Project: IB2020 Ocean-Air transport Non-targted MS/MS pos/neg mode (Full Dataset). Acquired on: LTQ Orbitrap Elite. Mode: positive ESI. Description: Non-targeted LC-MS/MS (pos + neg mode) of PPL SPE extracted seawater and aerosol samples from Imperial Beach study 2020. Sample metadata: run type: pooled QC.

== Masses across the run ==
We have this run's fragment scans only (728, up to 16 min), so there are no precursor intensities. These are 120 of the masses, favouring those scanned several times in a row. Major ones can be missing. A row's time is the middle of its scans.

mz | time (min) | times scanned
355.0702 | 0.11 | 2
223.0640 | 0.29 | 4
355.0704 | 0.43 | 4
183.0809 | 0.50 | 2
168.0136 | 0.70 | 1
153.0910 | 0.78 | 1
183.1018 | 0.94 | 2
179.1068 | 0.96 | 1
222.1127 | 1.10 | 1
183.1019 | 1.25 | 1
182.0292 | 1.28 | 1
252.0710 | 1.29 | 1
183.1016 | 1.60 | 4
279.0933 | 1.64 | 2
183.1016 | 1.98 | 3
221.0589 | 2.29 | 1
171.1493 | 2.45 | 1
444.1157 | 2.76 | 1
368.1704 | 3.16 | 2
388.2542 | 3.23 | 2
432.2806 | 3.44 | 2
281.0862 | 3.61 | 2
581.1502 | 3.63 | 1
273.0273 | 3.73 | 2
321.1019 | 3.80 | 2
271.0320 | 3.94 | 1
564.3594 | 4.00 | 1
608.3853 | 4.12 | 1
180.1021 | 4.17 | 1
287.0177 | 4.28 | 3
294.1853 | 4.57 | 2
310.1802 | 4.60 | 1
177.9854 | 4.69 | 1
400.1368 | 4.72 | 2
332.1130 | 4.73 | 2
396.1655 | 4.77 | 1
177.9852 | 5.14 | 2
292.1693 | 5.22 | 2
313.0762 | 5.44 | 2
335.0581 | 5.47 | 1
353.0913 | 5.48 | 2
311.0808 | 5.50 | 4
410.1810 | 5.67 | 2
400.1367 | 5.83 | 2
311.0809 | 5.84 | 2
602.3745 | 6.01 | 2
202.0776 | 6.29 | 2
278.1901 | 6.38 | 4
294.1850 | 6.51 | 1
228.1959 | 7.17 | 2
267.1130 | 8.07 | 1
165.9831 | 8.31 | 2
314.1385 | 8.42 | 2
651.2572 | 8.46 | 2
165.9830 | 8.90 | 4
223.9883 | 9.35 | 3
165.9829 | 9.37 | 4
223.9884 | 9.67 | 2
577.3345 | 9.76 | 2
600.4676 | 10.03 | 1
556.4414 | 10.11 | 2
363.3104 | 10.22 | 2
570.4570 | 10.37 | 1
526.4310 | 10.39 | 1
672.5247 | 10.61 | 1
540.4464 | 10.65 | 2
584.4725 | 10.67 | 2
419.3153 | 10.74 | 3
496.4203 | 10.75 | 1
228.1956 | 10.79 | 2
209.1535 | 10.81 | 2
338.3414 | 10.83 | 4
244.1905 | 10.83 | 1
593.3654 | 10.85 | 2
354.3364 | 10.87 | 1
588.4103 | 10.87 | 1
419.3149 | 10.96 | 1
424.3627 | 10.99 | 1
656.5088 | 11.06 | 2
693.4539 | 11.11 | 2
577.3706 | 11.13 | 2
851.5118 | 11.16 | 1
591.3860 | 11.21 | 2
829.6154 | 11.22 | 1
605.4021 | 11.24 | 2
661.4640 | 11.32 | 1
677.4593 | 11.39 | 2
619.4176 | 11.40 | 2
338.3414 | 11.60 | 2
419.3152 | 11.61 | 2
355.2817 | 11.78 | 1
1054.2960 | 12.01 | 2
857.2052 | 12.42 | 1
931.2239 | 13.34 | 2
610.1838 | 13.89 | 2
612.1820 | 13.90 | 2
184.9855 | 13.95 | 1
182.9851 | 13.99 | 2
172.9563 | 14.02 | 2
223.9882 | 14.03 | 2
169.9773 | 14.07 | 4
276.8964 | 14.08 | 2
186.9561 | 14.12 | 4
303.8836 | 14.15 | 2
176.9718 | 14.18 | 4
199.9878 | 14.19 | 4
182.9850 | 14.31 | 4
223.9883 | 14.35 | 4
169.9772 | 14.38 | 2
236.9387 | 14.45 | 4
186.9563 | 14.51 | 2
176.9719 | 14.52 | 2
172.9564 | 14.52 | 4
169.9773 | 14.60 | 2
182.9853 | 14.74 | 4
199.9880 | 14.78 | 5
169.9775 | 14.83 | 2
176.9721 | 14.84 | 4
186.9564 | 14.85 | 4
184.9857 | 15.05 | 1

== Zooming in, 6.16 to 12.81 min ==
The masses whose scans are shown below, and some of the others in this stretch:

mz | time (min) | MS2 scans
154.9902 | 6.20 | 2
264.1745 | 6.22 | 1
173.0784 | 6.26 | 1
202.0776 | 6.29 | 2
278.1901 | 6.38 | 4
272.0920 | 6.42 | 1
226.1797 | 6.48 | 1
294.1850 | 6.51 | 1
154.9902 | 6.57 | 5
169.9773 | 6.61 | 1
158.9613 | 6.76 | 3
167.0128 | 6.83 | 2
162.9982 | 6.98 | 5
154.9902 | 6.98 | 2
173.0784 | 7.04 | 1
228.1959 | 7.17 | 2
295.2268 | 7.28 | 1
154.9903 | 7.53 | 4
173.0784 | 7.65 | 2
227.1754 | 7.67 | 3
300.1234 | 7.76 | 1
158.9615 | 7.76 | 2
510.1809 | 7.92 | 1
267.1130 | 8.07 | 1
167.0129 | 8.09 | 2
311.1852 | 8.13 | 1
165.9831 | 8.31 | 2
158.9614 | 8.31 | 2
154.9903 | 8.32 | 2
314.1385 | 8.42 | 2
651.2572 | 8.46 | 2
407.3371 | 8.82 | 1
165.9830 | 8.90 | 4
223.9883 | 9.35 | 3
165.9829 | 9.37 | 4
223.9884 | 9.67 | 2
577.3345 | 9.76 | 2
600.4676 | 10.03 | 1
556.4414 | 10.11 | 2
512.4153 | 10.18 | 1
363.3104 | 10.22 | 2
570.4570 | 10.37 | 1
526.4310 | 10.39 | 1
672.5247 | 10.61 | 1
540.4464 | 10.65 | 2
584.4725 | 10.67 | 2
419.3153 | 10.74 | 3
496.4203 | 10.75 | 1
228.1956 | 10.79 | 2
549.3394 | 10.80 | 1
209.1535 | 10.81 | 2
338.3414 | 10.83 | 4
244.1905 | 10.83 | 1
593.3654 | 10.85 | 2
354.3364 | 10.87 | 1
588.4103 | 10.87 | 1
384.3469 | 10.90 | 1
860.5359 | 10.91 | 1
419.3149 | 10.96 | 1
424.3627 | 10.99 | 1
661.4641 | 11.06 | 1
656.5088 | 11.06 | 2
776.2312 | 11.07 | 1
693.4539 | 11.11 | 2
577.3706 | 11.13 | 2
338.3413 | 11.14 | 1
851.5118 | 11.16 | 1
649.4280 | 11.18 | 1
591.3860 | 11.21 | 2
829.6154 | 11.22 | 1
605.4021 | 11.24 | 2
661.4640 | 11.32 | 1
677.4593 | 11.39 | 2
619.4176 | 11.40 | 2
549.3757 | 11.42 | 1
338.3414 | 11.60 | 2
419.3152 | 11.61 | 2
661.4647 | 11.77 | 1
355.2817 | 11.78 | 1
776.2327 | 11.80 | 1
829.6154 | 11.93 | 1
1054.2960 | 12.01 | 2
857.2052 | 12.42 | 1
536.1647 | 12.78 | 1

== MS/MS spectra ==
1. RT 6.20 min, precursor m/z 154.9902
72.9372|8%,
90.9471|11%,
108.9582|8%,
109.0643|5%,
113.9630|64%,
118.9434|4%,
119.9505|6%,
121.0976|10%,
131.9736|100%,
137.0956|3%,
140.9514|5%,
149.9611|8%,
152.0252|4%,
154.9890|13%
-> Likely inorganic or metal-containing ion.

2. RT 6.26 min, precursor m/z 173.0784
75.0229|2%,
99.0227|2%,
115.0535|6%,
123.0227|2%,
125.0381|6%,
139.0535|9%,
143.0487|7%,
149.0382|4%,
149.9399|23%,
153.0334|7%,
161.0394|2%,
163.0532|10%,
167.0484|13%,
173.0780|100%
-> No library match. Formula: undetermined.

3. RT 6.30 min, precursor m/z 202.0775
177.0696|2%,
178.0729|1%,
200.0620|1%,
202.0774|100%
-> Likely calcium adduct ion: CaC10H14N2+.

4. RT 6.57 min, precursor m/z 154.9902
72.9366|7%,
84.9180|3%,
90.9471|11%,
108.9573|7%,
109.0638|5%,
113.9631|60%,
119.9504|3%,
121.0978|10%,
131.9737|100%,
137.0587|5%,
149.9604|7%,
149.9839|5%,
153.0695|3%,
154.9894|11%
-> Likely inorganic or metal-containing ion.

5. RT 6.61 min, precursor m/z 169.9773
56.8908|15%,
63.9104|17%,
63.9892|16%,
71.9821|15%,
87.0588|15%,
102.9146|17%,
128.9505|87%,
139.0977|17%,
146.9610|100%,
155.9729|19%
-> Likely inorganic or metal-containing ion. This scan alone may not settle the call.

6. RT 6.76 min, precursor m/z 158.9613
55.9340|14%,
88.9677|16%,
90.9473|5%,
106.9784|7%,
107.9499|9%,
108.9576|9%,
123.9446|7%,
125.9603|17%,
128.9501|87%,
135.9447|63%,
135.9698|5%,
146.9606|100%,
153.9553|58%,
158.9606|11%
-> Likely salt cluster ion.

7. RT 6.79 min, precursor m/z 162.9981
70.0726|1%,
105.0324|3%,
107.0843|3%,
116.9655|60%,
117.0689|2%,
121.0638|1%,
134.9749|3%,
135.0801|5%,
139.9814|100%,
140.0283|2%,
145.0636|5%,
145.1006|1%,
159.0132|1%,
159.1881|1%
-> Likely inorganic or metal-containing ion.

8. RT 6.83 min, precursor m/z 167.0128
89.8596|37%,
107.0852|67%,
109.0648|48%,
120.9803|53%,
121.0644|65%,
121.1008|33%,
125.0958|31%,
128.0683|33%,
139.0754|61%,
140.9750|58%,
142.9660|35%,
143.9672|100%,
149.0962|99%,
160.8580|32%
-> Likely inorganic or metal-containing ion. This scan alone may not settle the call.

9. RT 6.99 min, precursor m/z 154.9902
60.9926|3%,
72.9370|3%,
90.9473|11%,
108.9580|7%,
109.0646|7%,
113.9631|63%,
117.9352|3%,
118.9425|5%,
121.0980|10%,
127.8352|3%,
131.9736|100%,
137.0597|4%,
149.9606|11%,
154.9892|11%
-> Likely inorganic or metal-containing ion.

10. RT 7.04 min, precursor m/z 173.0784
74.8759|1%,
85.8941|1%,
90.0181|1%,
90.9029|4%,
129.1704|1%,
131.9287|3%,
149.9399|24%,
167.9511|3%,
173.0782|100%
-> Ion formula probably C6H14NaO4+.

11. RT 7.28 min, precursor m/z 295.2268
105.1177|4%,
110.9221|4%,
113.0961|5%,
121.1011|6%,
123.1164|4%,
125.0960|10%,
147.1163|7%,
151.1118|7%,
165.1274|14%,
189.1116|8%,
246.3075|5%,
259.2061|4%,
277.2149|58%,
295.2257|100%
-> C18H31O3+; most likely C18H30O3 as [M+H]+. No structure assigned.
Fragment ions: 113.0961: C7H13O+; 121.1011: C9H13+; 123.1164: C9H15+; 125.0960: C8H13O+; 147.1163: C11H15+; 151.1118: C10H15O+; 165.1274: C11H17O+; 259.2061: C18H27O+ loss of 2 H2O; 277.2149: C18H29O2+ loss of H2O; 295.2257: C18H31O3+ precursor

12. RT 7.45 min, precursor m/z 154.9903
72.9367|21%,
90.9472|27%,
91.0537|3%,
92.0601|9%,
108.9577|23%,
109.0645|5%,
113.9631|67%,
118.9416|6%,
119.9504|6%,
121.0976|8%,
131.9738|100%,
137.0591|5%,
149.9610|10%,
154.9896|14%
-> Likely inorganic or metal-containing ion.

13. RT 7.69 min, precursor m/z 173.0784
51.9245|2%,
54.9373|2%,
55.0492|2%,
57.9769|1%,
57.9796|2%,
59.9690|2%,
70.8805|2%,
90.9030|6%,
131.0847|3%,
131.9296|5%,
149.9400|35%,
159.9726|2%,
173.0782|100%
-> Ion formula probably C6H14NaO4+.

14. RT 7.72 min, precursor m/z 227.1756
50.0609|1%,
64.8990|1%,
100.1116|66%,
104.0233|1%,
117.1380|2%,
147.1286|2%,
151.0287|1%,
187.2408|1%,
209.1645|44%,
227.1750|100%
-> [M+H]+ of C12H22N2O2; best candidate, uncertain: 1,8-diazacyclotetradecane-2,7-dione, O=C1CCCCC(=O)NCCCCCCN1.
Fragment ions: 100.1116: C6H14N+; 209.1645: C12H21N2O+ loss of H2O; 227.1750: C12H23N2O2+ precursor
Candidates for C12H22N2O2 [M+H]+, with the chance of each: 1,8-diazacyclotetradecane-2,7-dione, O=C1CCCCC(=O)NCCCCCCN1 0.64; other 0.36

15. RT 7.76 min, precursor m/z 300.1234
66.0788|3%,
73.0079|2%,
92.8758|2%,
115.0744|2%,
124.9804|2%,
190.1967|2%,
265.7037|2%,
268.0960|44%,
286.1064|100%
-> C17H18NO4+; most likely C17H17NO4 as [M+H]+. No structure assigned.
Fragment ions: 268.0960: C16H14NO3+ loss of CH4O; 286.1064: C16H16NO4+ loss of CH2

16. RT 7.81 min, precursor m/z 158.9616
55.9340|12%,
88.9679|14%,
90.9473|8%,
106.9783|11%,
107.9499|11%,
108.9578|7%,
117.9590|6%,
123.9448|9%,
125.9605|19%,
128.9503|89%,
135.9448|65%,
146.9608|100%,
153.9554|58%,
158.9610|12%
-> Likely salt cluster ion.

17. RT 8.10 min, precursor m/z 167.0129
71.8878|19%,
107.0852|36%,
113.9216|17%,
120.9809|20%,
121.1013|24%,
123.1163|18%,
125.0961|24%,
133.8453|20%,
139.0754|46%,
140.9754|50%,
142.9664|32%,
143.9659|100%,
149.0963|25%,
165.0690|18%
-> Likely inorganic or metal-containing ion. This scan alone may not settle the call.

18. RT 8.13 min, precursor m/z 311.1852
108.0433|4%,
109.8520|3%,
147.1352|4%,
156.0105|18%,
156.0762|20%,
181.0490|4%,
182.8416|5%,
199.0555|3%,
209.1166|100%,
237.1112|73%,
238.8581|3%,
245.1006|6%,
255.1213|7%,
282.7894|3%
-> Ion formula probably C17H27O5+. Another ion of the same compound would help confirm this.
Fragment ions: 209.1166: C12H17O3+; 237.1112: C13H17O4+ loss of C4H10O; 255.1213: C13H19O5+ loss of C4H8

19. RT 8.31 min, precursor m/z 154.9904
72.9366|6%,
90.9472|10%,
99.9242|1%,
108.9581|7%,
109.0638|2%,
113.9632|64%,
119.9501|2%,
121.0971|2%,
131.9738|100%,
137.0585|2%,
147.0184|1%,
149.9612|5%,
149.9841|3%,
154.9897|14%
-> Likely inorganic or metal-containing ion.

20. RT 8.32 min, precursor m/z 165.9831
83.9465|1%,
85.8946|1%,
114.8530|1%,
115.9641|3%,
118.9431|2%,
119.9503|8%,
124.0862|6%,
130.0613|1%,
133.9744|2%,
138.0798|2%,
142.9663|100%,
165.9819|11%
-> Likely inorganic or metal-containing ion. This scan alone may not settle the call.

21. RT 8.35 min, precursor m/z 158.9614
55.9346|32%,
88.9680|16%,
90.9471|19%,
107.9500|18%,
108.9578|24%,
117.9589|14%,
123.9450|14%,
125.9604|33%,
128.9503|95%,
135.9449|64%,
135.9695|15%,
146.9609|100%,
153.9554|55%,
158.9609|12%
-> Likely salt cluster ion.

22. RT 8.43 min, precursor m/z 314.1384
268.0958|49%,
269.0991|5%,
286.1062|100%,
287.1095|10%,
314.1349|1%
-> [M+H]+ of C18H19NO4, probably Coumarin 314, CCOC(=O)c1cc2cc3c4c(c2oc1=O)CCCN4CCC3. Likely class: Coumarins and derivatives.
Fragment ions: 268.0958: C16H14NO3+ loss of C2H6O; 286.1062: C16H16NO4+ loss of C2H4; 314.1349: C18H20NO4+ precursor
Candidates for C18H19NO4 [M+H]+, with the chance of each: Coumarin 314, CCOC(=O)c1cc2cc3c4c(c2oc1=O)CCCN4CCC3 0.86; other 0.14

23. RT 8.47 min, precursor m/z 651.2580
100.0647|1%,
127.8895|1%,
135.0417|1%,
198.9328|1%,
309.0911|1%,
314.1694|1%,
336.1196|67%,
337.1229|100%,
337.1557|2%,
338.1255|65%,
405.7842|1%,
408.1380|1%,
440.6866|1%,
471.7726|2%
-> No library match. Formula candidates: C37H40NaO9+ 0.09.

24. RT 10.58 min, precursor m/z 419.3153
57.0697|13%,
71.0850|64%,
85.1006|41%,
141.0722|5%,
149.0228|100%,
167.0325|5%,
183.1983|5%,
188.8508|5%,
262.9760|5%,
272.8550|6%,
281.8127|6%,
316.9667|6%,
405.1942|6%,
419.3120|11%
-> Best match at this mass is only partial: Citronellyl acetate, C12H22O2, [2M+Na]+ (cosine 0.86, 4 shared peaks). Formula candidates: C26H43O4+ 0.62. The first would be C26H42O4 as [M+H]+. If C26H43O4+: assigned ions: 167.0325 C8H7O4+, 149.0228 C8H5O3+, 85.1006 C6H13+, 71.0850 C5H11+, 57.0697 C4H9+.

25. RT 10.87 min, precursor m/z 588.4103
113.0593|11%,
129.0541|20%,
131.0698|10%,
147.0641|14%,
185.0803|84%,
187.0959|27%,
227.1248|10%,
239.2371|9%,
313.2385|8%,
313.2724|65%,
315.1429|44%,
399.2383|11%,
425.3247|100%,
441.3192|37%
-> Ion formula probably C31H58NO9+. Another ion of the same compound would help confirm this.
Fragment ions: 113.0593: C6H9O2+; 129.0541: C6H9O3+; 131.0698: C6H11O3+; 147.0641: C6H11O4+; 185.0803: C9H13O4+; 187.0959: C9H15O4+; 239.2371: C16H31O+; 313.2724: C19H37O3+; 315.1429: C15H23O7+; 399.2383: C21H35O7+; 425.3247: C25H45O5+; 441.3192: C25H45O6+

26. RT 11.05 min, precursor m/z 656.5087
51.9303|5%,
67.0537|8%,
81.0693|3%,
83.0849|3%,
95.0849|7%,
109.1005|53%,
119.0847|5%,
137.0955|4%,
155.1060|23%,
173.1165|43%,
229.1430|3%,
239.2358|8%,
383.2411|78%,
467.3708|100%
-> Ion formula probably C37H70NO8+.
Fragment ions: 67.0537: C5H7+; 95.0849: C7H11+; 109.1005: C8H13+; 119.0847: C9H11+; 137.0955: C9H13O+; 155.1060: C9H15O2+; 173.1165: C9H17O3+; 239.2358: C16H31O+; 383.2411: C21H35O6+; 467.3708: C28H51O5+

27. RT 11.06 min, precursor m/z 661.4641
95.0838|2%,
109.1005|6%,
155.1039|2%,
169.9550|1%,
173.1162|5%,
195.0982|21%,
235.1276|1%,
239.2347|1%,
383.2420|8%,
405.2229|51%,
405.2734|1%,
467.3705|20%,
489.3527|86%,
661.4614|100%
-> Ion formula probably C37H66NaO8+.
Fragment ions: 109.1005: C8H13+; 173.1162: C9H17O3+; 195.0982: C9H16NaO3+; 383.2420: C21H35O6+; 405.2229: C21H34NaO6+; 661.4614: C37H66NaO8+ precursor

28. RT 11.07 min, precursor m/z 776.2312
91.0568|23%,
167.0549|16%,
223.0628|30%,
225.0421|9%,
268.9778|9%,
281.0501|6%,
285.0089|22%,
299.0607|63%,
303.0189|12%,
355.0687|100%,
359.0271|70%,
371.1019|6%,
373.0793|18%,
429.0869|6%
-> Likely siloxane background ion.

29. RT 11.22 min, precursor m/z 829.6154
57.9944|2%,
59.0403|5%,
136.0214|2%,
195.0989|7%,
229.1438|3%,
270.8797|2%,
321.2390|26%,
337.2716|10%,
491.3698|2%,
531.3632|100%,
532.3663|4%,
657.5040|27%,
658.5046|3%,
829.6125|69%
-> Ion formula probably C48H86NaO9+.
Fragment ions: 195.0989: C9H16NaO3+; 829.6125: C48H86NaO9+ precursor

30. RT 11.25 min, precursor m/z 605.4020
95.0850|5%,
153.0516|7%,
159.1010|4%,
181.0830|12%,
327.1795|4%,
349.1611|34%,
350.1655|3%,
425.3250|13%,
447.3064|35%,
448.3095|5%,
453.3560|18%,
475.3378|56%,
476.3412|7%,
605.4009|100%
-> Ion formula probably C33H58NaO8+.
Fragment ions: 95.0850: C7H11+; 153.0516: C6H10NaO3+; 159.1010: C8H15O3+; 181.0830: C8H14NaO3+; 327.1795: C17H27O6+; 349.1611: C17H26NaO6+; 605.4009: C33H58NaO8+ precursor

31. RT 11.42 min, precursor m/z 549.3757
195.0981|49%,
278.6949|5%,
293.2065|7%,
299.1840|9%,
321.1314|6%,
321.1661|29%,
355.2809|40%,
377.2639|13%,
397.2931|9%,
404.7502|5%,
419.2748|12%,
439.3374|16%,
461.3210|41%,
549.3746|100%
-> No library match. Formula candidates: C30H54NaO7+ 0.19.

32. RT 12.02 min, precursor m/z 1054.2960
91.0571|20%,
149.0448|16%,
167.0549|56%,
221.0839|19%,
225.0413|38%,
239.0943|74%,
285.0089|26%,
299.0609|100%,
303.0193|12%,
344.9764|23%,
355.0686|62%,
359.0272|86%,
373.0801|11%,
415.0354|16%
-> Likely siloxane background ion.

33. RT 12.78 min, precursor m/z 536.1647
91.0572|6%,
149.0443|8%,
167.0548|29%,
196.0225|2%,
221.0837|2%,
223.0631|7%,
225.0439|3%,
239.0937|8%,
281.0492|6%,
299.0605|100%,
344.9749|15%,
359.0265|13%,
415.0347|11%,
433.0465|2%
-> Likely siloxane background ion.

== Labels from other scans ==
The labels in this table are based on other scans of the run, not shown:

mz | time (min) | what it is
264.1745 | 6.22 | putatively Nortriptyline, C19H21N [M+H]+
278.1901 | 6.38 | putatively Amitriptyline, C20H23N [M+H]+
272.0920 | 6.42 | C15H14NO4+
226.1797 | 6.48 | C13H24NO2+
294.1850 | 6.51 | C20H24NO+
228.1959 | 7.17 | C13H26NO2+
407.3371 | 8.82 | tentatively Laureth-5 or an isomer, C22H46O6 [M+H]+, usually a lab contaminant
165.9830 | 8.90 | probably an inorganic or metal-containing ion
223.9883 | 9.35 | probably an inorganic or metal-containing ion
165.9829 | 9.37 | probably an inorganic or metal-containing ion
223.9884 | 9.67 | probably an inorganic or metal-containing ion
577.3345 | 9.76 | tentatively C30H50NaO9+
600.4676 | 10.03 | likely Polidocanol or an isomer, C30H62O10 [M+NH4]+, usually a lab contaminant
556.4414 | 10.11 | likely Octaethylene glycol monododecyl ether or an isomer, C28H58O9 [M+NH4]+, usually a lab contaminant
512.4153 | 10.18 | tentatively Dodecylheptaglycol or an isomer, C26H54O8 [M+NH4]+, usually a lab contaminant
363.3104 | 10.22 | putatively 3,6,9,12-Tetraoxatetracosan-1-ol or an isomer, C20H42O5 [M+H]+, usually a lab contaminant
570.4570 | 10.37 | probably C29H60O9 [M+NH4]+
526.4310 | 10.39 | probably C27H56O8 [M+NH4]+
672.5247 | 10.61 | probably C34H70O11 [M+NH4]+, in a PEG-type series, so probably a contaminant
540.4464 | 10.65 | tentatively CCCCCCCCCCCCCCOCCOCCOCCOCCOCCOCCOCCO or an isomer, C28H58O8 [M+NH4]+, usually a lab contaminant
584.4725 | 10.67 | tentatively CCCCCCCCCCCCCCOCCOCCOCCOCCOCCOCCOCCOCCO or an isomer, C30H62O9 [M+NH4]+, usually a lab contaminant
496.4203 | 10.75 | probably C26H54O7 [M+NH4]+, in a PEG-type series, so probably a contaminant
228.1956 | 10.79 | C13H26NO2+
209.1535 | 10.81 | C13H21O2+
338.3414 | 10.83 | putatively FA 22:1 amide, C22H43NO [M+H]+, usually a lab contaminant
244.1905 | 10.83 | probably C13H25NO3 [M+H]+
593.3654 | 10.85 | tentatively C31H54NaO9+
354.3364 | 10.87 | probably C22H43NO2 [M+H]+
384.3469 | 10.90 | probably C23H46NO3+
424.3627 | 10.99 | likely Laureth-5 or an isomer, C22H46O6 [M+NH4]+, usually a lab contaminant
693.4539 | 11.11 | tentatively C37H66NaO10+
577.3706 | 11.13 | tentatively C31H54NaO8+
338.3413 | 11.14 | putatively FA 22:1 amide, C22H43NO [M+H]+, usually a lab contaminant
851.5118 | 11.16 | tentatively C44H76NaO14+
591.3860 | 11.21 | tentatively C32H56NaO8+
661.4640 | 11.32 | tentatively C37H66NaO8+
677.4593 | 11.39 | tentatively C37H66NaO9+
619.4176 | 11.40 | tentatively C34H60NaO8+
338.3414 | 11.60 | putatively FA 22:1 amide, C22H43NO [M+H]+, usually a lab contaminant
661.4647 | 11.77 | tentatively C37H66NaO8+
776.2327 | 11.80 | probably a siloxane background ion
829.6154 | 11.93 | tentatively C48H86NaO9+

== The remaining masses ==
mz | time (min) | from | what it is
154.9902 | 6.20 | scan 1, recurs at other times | probably an inorganic or metal-containing ion (perhaps background, or a peak's tail)
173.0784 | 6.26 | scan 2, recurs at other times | unassigned (perhaps background, or a peak's tail)
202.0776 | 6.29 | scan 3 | probably a calcium adduct ion
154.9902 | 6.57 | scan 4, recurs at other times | probably an inorganic or metal-containing ion (perhaps background, or a peak's tail)
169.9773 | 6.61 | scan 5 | probably an inorganic or metal-containing ion
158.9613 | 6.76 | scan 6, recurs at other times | probably a salt cluster ion (perhaps background, or a peak's tail)
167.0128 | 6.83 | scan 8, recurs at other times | probably an inorganic or metal-containing ion (perhaps background, or a peak's tail)
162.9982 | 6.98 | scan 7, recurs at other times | probably an inorganic or metal-containing ion (perhaps background, or a peak's tail)
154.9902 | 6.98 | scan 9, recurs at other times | probably an inorganic or metal-containing ion (perhaps background, or a peak's tail)
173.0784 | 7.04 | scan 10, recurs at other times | tentatively C6H14NaO4+ (perhaps background, or a peak's tail)
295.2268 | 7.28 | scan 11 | probably C18H30O3 [M+H]+
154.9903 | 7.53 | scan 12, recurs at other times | probably an inorganic or metal-containing ion (perhaps background, or a peak's tail)
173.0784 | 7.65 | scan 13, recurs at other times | tentatively C6H14NaO4+ (perhaps background, or a peak's tail)
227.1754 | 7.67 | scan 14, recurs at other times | tentatively 1,8-diazacyclotetradecane-2,7-dione, C12H22N2O2 [M+H]+, usually a lab contaminant (perhaps background, or a peak's tail)
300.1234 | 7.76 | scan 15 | probably C17H17NO4 [M+H]+
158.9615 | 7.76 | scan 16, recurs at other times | probably a salt cluster ion (perhaps background, or a peak's tail)
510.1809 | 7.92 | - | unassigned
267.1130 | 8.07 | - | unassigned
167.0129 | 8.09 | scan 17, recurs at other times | probably an inorganic or metal-containing ion (perhaps background, or a peak's tail)
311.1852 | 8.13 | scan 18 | tentatively C17H27O5+
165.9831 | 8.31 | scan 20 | probably an inorganic or metal-containing ion
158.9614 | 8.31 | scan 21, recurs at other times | probably a salt cluster ion (perhaps background, or a peak's tail)
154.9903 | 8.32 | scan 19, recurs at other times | probably an inorganic or metal-containing ion (perhaps background, or a peak's tail)
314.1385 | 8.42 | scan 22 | likely Coumarin 314, C18H19NO4 [M+H]+, usually a lab contaminant
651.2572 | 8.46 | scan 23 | unassigned
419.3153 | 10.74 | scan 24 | unassigned
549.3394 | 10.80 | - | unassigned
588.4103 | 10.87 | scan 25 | tentatively C31H58NO9+
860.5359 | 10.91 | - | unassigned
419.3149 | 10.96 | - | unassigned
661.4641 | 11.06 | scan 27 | tentatively C37H66NaO8+
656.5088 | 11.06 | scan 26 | tentatively C37H70NO8+
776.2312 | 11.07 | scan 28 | probably a siloxane background ion
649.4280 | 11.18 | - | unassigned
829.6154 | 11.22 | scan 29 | tentatively C48H86NaO9+
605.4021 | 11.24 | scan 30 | tentatively C33H58NaO8+
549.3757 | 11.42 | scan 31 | unassigned
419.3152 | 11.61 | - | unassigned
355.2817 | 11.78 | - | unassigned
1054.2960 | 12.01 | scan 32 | probably a siloxane background ion
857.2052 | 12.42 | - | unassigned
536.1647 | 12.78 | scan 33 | probably a siloxane background ion